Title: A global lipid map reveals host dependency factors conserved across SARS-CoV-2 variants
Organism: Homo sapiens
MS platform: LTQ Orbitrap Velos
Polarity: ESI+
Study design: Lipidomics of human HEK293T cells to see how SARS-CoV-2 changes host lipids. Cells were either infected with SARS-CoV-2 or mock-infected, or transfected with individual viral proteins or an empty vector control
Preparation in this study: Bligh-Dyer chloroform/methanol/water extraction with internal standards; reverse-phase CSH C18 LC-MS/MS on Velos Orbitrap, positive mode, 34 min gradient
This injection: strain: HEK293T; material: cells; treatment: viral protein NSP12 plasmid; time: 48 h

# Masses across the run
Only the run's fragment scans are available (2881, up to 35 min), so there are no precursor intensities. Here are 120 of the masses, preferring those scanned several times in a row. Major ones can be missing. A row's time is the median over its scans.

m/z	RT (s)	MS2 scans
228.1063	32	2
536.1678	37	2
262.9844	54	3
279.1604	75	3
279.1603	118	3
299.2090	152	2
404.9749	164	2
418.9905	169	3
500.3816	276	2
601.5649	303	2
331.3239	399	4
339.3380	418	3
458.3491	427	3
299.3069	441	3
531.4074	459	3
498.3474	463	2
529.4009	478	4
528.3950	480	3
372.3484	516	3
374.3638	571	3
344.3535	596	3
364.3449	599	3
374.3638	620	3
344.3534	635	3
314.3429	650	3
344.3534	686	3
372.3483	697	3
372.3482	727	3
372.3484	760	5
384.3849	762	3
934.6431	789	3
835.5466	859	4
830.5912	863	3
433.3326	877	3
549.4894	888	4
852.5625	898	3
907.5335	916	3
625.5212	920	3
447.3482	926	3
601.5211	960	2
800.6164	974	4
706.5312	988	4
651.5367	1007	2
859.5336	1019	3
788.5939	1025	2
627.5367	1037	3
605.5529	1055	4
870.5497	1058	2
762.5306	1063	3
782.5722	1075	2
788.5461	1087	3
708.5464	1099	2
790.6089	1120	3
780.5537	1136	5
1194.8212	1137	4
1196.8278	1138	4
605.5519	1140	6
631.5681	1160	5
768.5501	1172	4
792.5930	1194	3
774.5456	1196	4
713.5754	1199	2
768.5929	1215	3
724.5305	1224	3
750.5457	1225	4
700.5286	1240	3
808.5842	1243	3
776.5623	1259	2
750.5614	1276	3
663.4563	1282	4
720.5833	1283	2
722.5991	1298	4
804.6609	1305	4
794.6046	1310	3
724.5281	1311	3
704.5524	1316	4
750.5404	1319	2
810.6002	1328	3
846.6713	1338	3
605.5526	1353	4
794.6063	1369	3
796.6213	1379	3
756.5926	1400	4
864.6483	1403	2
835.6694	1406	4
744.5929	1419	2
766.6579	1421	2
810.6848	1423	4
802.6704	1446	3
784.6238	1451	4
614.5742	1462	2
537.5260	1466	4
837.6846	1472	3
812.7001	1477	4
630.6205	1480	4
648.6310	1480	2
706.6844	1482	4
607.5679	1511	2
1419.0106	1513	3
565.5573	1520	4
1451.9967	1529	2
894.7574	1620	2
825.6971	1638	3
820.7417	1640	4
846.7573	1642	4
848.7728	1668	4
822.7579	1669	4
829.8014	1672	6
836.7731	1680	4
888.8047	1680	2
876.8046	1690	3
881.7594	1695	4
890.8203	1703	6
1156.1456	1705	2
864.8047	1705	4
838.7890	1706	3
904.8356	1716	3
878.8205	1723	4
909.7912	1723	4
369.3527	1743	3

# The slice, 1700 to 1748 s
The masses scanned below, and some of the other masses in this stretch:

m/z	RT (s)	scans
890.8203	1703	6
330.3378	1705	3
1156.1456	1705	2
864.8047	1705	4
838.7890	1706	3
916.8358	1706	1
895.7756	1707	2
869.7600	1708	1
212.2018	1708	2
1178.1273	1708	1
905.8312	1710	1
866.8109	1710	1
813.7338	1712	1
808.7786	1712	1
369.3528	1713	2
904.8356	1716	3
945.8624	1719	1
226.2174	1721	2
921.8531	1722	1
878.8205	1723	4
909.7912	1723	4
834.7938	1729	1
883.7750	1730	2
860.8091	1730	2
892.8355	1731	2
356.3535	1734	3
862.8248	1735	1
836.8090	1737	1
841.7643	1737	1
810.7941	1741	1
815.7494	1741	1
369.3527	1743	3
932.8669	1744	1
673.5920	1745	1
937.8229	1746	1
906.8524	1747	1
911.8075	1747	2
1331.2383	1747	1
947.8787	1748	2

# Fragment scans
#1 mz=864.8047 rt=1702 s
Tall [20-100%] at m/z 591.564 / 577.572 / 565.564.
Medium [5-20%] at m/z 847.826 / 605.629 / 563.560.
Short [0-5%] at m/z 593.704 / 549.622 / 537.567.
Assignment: Ion formula probably C54H106NO6+. A better scan would help confirm this.

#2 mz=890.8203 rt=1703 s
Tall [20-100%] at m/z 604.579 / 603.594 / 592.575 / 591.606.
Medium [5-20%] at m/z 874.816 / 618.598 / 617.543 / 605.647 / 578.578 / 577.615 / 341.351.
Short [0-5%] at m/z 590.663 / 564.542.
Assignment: Ion formula C56H108NO6+; adduct and structure open. A better scan would help confirm this.

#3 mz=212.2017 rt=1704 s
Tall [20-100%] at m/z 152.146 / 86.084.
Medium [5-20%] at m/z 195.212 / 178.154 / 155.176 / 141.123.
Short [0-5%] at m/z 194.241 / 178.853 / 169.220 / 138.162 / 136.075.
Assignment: Ion formula probably C13H26NO+. A better scan would help confirm this. Much of the strong signal is not assigned to this ion.

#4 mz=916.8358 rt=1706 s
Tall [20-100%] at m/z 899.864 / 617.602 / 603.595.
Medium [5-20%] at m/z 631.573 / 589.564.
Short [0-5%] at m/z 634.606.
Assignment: Ion formula probably C58H110NO6+.

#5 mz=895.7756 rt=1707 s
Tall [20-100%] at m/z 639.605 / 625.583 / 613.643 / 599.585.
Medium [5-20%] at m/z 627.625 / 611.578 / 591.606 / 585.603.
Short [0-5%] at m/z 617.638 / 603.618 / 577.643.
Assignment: Ion formula C56H104NaO6+; adduct and structure open. A better scan would help confirm this.

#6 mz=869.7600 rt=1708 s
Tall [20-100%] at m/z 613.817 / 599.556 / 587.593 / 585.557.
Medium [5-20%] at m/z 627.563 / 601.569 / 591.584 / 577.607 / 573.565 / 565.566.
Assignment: Ion formula probably C56H101O6+. A better scan would help confirm this.

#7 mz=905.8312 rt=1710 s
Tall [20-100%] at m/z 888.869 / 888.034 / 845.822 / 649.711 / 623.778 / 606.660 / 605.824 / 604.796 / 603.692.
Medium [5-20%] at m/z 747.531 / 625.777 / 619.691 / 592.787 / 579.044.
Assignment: Ion formula probably C56H109N2O6+. This ion alone may not settle the call.

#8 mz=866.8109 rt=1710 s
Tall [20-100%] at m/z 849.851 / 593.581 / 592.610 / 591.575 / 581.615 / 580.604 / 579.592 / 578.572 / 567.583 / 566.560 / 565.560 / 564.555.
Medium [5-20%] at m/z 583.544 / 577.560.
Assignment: Ion formula probably C54H106NO6+. The selected precursor is its M+2 isotope peak.

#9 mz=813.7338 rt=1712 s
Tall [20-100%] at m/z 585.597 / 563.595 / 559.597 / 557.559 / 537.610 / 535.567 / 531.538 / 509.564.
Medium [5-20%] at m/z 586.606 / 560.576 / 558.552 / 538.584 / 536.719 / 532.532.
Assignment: Ion formula probably C51H98NaO5+. This ion alone may not settle the call.

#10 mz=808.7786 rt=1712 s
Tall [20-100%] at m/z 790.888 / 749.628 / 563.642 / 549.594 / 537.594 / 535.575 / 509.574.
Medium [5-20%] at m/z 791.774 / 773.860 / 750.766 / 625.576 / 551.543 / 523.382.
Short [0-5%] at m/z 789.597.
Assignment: Ion formula probably C51H102NO5+.

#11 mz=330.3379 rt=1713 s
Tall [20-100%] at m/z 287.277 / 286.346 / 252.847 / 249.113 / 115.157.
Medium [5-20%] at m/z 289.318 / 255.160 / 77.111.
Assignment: Ion formula probably C20H44NO2+. Much of the strong signal is not assigned to this ion.

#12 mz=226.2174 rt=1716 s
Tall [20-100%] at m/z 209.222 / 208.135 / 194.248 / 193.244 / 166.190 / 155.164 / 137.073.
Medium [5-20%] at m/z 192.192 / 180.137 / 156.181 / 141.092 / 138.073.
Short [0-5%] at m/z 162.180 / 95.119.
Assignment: Ion formula probably C14H28NO+. A better scan would help confirm this. Much of the strong signal is not assigned to this ion.

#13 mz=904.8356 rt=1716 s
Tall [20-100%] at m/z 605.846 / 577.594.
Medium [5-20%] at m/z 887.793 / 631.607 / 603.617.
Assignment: Ion formula probably C57H110NO6+. A better scan would help confirm this. Much of the strong signal is not assigned to this ion.

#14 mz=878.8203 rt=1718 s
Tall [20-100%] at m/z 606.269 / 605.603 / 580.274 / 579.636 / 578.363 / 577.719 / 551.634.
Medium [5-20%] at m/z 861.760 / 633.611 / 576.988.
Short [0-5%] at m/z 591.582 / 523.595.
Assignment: Ion formula probably C55H108NO6+.

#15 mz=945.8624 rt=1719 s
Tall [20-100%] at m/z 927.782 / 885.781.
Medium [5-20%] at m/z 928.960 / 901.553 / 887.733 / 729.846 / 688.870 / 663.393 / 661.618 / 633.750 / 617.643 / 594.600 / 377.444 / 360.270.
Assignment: Ion formula probably C59H113N2O6+. This ion alone may not settle the call.

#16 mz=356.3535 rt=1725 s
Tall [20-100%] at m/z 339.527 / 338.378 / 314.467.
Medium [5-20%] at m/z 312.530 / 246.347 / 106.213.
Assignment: Ion formula C22H46NO2+; adduct and structure open. Much of the strong signal is not assigned to this ion.

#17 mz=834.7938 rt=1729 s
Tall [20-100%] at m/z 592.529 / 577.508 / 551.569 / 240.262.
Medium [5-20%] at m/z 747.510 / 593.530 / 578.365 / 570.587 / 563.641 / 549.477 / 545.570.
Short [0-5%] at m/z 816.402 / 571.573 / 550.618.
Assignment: Ion formula probably C53H104NO5+.
Fragment ions:
  577.508 C36H67NO4+•

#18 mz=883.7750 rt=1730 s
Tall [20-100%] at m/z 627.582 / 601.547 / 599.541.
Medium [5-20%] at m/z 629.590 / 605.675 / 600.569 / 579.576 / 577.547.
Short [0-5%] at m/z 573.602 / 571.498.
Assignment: Ion formula C55H104NaO6+; adduct and structure open. A better scan would help confirm this.

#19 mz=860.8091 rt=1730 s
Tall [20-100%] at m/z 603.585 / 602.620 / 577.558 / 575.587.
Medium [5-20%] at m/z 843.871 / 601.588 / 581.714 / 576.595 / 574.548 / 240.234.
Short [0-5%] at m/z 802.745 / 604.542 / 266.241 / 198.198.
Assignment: Ion formula probably C55H106NO5+. A better scan would help confirm this.

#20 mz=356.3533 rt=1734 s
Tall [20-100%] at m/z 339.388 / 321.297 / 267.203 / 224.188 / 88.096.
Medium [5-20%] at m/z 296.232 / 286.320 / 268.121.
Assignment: Ion formula C22H46NO2+; adduct and structure open. Much of the strong signal is not assigned to this ion.

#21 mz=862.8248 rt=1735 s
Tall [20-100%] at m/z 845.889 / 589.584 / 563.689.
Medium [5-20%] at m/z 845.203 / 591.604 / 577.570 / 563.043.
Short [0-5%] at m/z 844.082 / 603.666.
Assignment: Ion formula probably C55H108NO5+. A better scan would help confirm this.

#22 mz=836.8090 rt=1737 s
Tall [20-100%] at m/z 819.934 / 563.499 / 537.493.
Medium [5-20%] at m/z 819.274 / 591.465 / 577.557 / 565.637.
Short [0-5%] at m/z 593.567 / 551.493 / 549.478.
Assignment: Ion formula C53H106NO5+; adduct and structure open. Much of the strong signal is not assigned to this ion.

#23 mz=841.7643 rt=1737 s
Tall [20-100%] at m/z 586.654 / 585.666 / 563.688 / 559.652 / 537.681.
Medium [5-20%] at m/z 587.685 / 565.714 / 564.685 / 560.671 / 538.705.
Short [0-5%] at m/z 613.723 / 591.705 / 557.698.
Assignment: Ion formula probably C53H102NaO5+. This ion alone may not settle the call.

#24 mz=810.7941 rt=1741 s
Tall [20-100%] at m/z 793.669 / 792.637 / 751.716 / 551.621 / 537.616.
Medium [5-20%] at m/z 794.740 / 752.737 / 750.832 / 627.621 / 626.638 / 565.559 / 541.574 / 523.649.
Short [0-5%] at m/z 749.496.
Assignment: Ion formula probably C51H104NO5+.

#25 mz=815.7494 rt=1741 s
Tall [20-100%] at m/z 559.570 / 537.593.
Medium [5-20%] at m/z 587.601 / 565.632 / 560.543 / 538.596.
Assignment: Ion formula probably C51H100NaO5+. This ion alone may not settle the call.

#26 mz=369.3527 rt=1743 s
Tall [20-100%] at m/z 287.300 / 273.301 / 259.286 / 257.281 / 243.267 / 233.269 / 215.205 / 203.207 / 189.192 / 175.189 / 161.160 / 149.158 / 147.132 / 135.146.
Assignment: Ion formula C27H45+; adduct and structure open. A better scan would help confirm this. Much of the strong signal is not assigned to this ion.

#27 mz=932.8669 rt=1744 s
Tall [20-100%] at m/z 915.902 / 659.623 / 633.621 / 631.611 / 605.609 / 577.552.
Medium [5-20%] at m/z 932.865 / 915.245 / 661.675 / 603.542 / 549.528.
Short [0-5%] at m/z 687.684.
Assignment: Ion formula probably C59H114NO6+.

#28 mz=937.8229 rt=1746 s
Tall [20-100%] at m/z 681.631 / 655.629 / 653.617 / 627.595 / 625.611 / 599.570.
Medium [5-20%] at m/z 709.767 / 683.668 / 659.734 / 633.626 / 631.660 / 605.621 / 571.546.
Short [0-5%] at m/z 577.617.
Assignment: Ion formula C59H110NaO6+; adduct and structure open. A better scan would help confirm this.

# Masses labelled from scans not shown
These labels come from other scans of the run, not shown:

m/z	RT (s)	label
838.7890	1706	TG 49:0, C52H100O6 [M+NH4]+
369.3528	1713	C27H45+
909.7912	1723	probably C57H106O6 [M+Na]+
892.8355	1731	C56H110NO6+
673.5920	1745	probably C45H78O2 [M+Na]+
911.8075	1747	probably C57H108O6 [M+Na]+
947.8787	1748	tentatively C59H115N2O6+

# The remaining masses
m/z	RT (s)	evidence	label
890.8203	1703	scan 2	probably C56H108NO6+
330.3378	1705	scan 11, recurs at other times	tentatively C20H44NO2+ (the spectrum may be mixed) (perhaps background, or a peak's tail)
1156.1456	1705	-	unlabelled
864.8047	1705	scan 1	tentatively C54H106NO6+
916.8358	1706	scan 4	tentatively C58H110NO6+
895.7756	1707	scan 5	probably C56H104NaO6+
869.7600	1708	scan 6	tentatively C56H101O6+
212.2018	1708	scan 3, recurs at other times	tentatively C13H26NO+ (the spectrum may be mixed) (perhaps background, or a peak's tail)
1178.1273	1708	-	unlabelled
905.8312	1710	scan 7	tentatively C56H109N2O6+
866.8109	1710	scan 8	perhaps an isotope peak of C54H106NO6+
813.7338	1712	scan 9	tentatively C51H98NaO5+
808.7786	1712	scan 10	tentatively C51H102NO5+
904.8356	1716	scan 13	tentatively C57H110NO6+ (the spectrum may be mixed)
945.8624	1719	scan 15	tentatively C59H113N2O6+
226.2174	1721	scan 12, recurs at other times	tentatively C14H28NO+ (the spectrum may be mixed) (perhaps background, or a peak's tail)
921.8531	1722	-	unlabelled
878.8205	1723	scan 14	tentatively C55H108NO6+
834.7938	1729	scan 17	tentatively C53H104NO5+
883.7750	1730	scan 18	probably C55H104NaO6+
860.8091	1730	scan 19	tentatively C55H106NO5+
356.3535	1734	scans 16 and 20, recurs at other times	probably C22H46NO2+ (the spectrum may be mixed) (perhaps background, or a peak's tail)
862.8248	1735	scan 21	tentatively C55H108NO5+
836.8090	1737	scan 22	probably C53H106NO5+ (the spectrum may be mixed)
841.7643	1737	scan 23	tentatively C53H102NaO5+
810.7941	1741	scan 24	tentatively C51H104NO5+
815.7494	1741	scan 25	tentatively C51H100NaO5+
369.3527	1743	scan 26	probably C27H45+ (the spectrum may be mixed)
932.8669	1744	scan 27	tentatively C59H114NO6+
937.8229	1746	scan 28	probably C59H110NaO6+
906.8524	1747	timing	probably [M+NH4]+ of the molecule that gives 911.8075 (C57H108O6)
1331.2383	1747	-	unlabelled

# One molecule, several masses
- At 1747 s, 2 masses probably come from one molecule, C57H108O6: 911.8075 [M+Na]+ and 906.8524 [M+NH4]+.